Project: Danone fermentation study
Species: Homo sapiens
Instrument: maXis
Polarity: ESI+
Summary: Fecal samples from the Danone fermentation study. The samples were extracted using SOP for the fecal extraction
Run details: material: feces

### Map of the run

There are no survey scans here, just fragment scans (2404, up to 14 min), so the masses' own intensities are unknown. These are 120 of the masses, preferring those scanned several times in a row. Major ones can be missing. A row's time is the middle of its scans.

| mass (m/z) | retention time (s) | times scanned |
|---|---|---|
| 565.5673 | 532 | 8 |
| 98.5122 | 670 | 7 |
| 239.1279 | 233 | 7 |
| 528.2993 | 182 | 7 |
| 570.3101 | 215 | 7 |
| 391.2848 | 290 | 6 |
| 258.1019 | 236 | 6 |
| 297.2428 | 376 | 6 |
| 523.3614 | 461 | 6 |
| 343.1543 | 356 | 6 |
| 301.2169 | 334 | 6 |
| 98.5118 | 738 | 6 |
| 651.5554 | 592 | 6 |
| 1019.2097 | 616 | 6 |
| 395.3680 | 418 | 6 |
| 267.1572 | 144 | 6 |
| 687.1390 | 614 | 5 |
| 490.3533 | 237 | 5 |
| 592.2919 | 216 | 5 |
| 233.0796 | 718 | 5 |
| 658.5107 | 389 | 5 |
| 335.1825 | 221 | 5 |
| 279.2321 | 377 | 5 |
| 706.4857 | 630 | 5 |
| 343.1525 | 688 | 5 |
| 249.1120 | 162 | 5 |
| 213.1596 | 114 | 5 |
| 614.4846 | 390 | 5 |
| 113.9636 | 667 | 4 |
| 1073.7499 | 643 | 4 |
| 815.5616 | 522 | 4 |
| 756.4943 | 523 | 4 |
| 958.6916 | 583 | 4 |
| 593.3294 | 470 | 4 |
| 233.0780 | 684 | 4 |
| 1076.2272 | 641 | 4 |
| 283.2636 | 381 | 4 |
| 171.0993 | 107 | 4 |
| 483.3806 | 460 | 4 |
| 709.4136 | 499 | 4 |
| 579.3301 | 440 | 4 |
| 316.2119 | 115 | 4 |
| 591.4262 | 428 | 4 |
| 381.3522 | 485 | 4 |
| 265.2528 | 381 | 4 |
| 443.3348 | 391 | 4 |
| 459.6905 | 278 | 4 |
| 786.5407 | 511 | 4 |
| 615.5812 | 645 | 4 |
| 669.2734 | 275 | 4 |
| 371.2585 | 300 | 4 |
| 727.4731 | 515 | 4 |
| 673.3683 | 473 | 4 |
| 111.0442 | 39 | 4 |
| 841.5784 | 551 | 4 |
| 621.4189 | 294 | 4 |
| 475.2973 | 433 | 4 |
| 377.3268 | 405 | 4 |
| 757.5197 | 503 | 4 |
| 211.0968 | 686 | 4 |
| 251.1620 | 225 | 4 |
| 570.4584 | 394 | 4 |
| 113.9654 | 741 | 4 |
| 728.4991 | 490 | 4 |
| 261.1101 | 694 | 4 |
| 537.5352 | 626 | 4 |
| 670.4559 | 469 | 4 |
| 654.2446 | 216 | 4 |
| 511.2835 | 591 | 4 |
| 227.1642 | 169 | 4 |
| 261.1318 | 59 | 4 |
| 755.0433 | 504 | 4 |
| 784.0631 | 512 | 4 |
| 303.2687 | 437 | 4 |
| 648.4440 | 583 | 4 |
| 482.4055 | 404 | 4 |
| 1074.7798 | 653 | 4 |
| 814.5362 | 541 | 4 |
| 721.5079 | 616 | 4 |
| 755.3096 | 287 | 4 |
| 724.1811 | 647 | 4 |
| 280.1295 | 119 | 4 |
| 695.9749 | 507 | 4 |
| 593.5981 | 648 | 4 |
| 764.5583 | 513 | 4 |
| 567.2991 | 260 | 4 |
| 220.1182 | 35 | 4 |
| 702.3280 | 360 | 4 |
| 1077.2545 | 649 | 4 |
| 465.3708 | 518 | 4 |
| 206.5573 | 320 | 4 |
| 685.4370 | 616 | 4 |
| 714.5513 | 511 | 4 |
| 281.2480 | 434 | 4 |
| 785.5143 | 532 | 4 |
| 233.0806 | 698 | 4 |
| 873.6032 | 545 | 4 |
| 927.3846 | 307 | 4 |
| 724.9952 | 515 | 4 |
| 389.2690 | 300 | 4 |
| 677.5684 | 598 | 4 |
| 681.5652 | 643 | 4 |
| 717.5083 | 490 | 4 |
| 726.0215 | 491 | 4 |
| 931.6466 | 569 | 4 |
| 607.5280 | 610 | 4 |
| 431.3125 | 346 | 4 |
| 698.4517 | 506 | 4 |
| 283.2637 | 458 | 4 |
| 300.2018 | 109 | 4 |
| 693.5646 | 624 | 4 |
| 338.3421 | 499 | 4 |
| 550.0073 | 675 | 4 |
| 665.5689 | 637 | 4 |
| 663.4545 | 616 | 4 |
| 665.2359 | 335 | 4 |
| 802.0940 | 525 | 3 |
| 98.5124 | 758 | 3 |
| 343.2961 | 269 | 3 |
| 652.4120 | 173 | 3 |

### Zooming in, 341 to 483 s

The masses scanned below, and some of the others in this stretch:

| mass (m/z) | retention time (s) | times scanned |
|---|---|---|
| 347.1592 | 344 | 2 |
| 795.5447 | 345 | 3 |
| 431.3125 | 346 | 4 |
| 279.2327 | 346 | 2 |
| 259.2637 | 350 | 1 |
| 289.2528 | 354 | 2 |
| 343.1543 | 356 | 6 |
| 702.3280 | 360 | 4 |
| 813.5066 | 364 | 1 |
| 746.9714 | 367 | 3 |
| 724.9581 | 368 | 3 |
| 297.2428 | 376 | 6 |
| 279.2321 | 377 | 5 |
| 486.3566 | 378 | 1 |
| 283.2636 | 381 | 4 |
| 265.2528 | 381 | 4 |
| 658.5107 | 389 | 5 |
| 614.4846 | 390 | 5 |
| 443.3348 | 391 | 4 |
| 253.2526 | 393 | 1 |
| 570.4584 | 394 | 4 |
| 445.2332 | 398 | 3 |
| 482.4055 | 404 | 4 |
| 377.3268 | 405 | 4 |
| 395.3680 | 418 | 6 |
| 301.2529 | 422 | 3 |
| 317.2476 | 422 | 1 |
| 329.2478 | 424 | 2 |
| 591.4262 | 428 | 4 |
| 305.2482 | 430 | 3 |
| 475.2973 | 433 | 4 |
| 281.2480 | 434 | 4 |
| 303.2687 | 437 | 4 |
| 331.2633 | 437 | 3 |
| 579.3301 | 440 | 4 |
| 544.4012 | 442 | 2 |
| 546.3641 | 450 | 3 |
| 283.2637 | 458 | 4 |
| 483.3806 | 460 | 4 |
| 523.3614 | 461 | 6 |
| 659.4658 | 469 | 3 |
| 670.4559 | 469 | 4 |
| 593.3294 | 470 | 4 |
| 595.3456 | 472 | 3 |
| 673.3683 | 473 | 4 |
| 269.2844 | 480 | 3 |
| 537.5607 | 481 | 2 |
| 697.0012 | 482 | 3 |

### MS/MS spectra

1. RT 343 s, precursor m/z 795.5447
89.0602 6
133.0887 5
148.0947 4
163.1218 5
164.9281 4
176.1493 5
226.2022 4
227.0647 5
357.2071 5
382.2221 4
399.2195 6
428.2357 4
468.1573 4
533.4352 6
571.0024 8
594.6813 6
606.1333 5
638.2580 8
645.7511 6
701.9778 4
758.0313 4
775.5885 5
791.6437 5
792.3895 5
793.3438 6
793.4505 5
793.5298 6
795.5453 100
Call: Tentative composition C39H80NaO14+. Another ion of the same compound would help confirm this.

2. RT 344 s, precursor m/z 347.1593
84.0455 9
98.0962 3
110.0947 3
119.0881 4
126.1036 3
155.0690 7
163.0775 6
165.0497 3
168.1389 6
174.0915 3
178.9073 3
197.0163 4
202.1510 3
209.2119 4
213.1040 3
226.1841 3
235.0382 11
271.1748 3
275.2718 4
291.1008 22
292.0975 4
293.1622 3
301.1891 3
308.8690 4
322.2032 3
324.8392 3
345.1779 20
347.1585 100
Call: Tentative composition C14H29NaO6P+. This scan alone may not settle the call.

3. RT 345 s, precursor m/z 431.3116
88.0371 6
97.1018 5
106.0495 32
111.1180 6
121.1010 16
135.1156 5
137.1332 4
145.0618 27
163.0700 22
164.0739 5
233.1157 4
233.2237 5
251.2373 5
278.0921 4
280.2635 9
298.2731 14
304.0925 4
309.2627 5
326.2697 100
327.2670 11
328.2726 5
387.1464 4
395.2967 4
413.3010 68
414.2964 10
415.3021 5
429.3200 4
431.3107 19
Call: C22H43N2O6+; most likely C22H42N2O6 as [M+H]+. No structure assigned. Estimated probability 0.95. Likely class: Carboxylic acids and derivatives.
Candidates for C22H42N2O6 [M+H]+, with the chance of each:
0.46 N-3-hydroxy-13-methyl-hexadecanoyl glycyl-serine, CC(C)CCCCCCCCCCCC(O)CC(=O)NCC(=O)NC(CO)C(=O)O
0.04 CCCCCCCCCCCCCCC(O)CC(=O)NCC(=O)NC(CO)C(=O)O (in silico)
0.50 none of these
Peak formulas, by exact mass:
97.1018 C7H13+
106.0495 C3H8NO3+
121.1010 C9H13+
137.1332 C10H17+
251.2373 C17H31O+
280.2635 C18H34NO+
298.2731 C18H36NO2+
326.2697 C19H36NO3+
413.3010 C22H41N2O5+ (loss of H2O)
431.3107 C22H43N2O6+ (precursor)

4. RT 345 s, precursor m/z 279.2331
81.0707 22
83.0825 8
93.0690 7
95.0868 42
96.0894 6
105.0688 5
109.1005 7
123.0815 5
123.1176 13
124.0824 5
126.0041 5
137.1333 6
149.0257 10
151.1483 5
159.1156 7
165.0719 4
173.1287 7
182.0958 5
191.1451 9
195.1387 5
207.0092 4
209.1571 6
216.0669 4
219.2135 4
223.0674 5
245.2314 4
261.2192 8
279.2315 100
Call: Tentative composition C18H31O2+. This scan alone may not settle the call.

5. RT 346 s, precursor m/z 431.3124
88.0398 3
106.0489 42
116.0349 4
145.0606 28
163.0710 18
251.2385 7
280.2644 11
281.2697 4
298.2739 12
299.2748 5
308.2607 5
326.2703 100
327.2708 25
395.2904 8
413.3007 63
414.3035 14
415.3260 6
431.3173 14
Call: C22H43N2O6+; most likely C22H42N2O6 as [M+H]+. No structure assigned. Estimated probability 0.98. Likely class: Carboxylic acids and derivatives.
Candidates for C22H42N2O6 [M+H]+, with the chance of each:
0.46 N-3-hydroxy-13-methyl-hexadecanoyl glycyl-serine, CC(C)CCCCCCCCCCCC(O)CC(=O)NCC(=O)NC(CO)C(=O)O
0.04 CCCCCCCCCCCCCCC(O)CC(=O)NCC(=O)NC(CO)C(=O)O (in silico)
0.50 none of these
Peak formulas, by exact mass:
106.0489 C3H8NO3+
116.0349 C4H6NO3+
145.0606 C5H9N2O3+
163.0710 C5H11N2O4+
298.2739 C18H36NO2+
395.2904 C22H39N2O4+ (loss of 2 H2O)
413.3007 C22H41N2O5+ (loss of H2O)

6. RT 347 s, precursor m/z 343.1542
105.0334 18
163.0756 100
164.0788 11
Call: [M+H]+ of C20H22O5; probably Di(propylene glycol) dibenzoate, CC(COCC(C)OC(=O)c1ccccc1)OC(=O)c1ccccc1 or a near isomer. Estimated probability 0.84. Likely class: Benzene and substituted derivatives.
Candidates for C20H22O5 [M+H]+, with the chance of each:
0.34 Di(propylene glycol) dibenzoate, CC(COCC(C)OC(=O)c1ccccc1)OC(=O)c1ccccc1
0.11 2-(2-benzoyloxypropoxy)propyl benzoate, CC(COC(=O)c1ccccc1)OCC(C)OC(=O)c1ccccc1
0.10 3-(3-benzoyloxypropoxy)propyl benzoate, O=C(OCCCOCCCOC(=O)c1ccccc1)c1ccccc1
0.09 2-(1-benzoyloxypropan-2-yloxy)propyl benzoate, CC(COC(=O)c1ccccc1)OC(C)COC(=O)c1ccccc1
0.36 none of these
Peak formulas, by exact mass:
105.0334 C7H5O+
163.0756 C10H11O2+

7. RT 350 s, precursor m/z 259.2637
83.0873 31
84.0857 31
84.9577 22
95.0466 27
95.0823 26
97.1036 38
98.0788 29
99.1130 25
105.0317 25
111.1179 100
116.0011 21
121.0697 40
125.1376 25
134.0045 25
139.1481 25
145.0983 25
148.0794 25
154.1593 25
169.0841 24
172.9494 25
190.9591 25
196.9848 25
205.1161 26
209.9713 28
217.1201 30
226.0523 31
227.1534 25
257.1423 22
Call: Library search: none. No confident formula.

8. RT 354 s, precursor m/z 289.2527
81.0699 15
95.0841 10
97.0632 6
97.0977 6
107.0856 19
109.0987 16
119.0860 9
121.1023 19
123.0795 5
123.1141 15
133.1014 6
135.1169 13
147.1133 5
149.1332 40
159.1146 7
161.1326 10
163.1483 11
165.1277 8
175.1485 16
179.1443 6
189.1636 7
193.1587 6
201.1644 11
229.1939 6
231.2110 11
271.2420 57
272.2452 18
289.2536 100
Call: The ion is C20H33O+. Estimated probability 1.00. Likely class: Prenol lipids.
Peak formulas, by exact mass:
81.0699 C6H9+
107.0856 C8H11+
119.0860 C9H11+
123.0795 C8H11O+
133.1014 C10H13+
135.1169 C10H15+
149.1332 C11H17+
161.1326 C12H17+
163.1483 C12H19+
165.1277 C11H17O+
175.1485 C13H19+
189.1636 C14H21+
193.1587 C13H21O+ (loss of C7H12)
201.1644 C15H21+ (loss of C5H12O)
231.2110 C17H27+ (loss of C3H6O)
271.2420 C20H31+ (loss of H2O)
289.2536 C20H33O+ (precursor)

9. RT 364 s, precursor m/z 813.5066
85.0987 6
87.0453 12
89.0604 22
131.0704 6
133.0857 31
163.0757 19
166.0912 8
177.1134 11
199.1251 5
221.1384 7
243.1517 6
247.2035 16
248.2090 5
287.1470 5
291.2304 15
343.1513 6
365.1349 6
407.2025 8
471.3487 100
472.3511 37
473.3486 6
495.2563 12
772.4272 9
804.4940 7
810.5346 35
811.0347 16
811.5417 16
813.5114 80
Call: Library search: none. No confident formula. Fragments with one fitting formula: 133.0857 C6H13O3+, 131.0704 C6H11O3+. Often a marker: 133.0857 (polyethylene glycol unit); isomers are possible.

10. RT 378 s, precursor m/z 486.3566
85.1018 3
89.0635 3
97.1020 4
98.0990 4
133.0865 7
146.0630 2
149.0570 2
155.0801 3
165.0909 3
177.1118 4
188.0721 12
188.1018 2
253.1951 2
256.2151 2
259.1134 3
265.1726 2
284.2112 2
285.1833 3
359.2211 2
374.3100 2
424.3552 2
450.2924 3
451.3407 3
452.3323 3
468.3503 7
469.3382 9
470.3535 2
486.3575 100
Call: Tentative composition C30H48NO4+. This scan alone may not settle the call.

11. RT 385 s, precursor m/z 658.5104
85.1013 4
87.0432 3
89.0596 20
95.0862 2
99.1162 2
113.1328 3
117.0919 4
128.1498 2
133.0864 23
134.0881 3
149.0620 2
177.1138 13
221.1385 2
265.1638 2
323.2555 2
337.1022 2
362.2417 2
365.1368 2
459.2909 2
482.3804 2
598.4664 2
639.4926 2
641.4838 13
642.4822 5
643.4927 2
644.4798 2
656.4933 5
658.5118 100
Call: The ion is C33H72NO11+. Estimated probability 0.99. Likely class: Organooxygen compounds.
Peak formulas, by exact mass:
85.1013 C6H13+
87.0432 C4H7O2+
89.0596 C4H9O2+
95.0862 C7H11+
99.1162 C7H15+
113.1328 C8H17+
117.0919 C6H13O2+
133.0864 C6H13O3+
177.1138 C11H15NO+•
221.1385 C10H21O5+
265.1638 C12H25O6+
641.4838 C33H69O11+ (loss of NH3)
658.5118 C33H72NO11+ (precursor)

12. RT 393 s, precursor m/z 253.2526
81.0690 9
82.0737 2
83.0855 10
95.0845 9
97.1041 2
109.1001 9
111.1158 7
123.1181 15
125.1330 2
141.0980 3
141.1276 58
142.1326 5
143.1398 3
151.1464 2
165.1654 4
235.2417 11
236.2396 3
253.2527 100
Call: The ion is C17H33O+. May be an in-source fragment. Estimated probability 0.95.
Peak formulas, by exact mass:
81.0690 C6H9+
83.0855 C6H11+
95.0845 C7H11+
109.1001 C8H13+
111.1158 C8H15+
141.1276 C9H17O+
235.2417 C17H31+ (loss of H2O)
253.2527 C17H33O+ (precursor)

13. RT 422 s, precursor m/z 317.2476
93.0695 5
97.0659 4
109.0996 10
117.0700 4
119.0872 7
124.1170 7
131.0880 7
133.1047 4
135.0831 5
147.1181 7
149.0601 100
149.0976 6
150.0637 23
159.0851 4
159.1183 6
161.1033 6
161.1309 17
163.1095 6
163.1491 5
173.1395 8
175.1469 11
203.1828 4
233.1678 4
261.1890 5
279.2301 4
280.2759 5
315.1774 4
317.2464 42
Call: The ion is C21H33O2+. Estimated probability 0.97.
Peak formulas, by exact mass:
93.0695 C7H9+
149.0601 C9H9O2+
317.2464 C21H33O2+ (precursor)

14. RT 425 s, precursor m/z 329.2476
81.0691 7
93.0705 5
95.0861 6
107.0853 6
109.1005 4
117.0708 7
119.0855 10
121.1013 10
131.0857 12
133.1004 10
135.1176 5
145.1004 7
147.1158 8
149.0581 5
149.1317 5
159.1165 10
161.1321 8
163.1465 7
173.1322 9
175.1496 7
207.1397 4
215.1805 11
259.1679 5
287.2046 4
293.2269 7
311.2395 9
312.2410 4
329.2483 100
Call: The ion is C22H33O2+. Estimated probability 1.00.
Peak formulas, by exact mass:
81.0691 C6H9+
93.0705 C7H9+
95.0861 C7H11+
107.0853 C8H11+
109.1005 C8H13+
119.0855 C9H11+
121.1013 C9H13+
131.0857 C10H11+
133.1004 C10H13+
135.1176 C10H15+
145.1004 C11H13+
147.1158 C11H15+
149.1317 C11H17+
159.1165 C12H15+
161.1321 C12H17+
173.1322 C13H17+
293.2269 C22H29+ (loss of 2 H2O)
329.2483 C22H33O2+ (precursor)

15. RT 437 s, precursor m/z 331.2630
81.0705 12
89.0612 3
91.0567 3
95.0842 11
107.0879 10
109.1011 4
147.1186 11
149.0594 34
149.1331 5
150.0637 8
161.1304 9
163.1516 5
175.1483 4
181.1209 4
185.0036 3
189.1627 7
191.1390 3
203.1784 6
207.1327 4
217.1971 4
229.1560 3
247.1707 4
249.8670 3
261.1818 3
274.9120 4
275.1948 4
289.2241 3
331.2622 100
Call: The ion is C22H35O2+.

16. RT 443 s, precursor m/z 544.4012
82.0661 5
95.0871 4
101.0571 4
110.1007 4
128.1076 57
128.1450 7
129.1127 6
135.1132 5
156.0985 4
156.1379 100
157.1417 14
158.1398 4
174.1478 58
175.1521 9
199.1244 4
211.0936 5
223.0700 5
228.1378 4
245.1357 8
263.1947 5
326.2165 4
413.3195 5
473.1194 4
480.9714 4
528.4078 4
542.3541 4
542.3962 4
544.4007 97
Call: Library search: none. No confident formula. Fragments with one fitting formula: 156.1379 C9H18NO+, 135.1132 C5H15N2O2+.

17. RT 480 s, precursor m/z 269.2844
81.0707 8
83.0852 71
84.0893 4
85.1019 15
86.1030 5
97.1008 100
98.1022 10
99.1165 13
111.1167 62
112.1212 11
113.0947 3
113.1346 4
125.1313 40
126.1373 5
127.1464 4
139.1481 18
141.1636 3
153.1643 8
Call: The ion is C18H37O+. Estimated probability 1.00.
Peak formulas, by exact mass:
81.0707 C6H9+
83.0852 C6H11+
85.1019 C6H13+
97.1008 C7H13+
99.1165 C7H15+
111.1167 C8H15+
139.1481 C10H19+
153.1643 C11H21+

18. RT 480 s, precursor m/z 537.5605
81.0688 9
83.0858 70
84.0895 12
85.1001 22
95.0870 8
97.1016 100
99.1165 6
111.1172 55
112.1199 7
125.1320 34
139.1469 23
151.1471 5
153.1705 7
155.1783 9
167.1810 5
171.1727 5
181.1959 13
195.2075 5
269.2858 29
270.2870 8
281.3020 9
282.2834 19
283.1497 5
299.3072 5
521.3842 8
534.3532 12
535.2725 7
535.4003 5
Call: C36H73O2+; most likely C36H72O2 as [M+H]+. No structure assigned. Estimated probability 0.80.
Peak formulas, by exact mass:
83.0858 C6H11+
97.1016 C7H13+
99.1165 C7H15+
111.1172 C8H15+
125.1320 C9H17+
151.1471 C11H19+
181.1959 C13H25+

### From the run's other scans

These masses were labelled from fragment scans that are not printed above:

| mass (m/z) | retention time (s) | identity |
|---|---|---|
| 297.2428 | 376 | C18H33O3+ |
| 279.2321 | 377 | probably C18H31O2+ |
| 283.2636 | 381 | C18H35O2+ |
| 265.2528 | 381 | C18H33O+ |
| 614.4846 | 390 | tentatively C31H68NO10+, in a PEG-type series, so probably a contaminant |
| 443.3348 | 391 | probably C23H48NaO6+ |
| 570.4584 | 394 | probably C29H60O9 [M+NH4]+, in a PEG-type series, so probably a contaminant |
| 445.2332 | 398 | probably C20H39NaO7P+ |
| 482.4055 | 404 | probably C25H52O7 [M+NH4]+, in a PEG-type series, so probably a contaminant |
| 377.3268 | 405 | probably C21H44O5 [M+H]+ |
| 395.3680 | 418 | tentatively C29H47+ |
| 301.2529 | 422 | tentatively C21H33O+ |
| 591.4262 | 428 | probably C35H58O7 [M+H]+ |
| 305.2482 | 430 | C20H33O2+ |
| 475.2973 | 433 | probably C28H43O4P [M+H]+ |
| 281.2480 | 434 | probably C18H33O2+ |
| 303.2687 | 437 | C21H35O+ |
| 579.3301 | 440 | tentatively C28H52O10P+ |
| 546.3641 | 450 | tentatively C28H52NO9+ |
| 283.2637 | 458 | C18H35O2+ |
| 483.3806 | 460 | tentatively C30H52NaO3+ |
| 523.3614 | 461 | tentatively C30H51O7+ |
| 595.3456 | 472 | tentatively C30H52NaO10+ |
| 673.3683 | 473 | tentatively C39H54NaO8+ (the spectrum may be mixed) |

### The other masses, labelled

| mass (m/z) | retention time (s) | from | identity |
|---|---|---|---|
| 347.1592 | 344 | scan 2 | tentatively C14H29NaO6P+ |
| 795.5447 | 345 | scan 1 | tentatively C39H80NaO14+ |
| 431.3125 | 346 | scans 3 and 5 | probably C22H42N2O6 [M+H]+ |
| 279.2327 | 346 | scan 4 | tentatively C18H31O2+ |
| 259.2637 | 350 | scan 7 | unknown |
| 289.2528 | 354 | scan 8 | C20H33O+ |
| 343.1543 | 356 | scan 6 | likely Di(propylene glycol) dibenzoate or an isomer, C20H22O5 [M+H]+, usually a lab contaminant |
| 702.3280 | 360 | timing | probably [2M+NH4]+ of the molecule that gives 343.1543 (likely Di(propylene glycol) dibenzoate or an isomer), usually a lab contaminant |
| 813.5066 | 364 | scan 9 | unknown |
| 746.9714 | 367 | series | probably a PEG-type polymer or detergent, in a series 44.026 Da apart in neutral mass |
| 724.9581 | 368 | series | probably a PEG-type polymer or detergent, in a series 44.026 Da apart in neutral mass |
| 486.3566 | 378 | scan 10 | tentatively C30H48NO4+ |
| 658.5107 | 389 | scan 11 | C33H72NO11+, in a PEG-type series, so probably a contaminant |
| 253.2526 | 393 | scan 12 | probably C17H33O+ |
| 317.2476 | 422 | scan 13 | C21H33O2+ |
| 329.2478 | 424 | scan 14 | C22H33O2+ |
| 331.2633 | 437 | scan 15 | probably C22H35O2+ |
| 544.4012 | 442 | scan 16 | unknown |
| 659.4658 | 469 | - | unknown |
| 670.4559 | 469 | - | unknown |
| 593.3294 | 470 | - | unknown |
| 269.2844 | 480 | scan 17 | C18H37O+ |
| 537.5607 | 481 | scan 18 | probably C36H72O2 [M+H]+ |
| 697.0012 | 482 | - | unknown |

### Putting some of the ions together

- At 356 s, 2 masses probably come from one molecule, likely Di(propylene glycol) dibenzoate or an isomer (C20H22O5), usually a lab contaminant: 343.1543 [M+H]+ and 702.3280 [2M+NH4]+.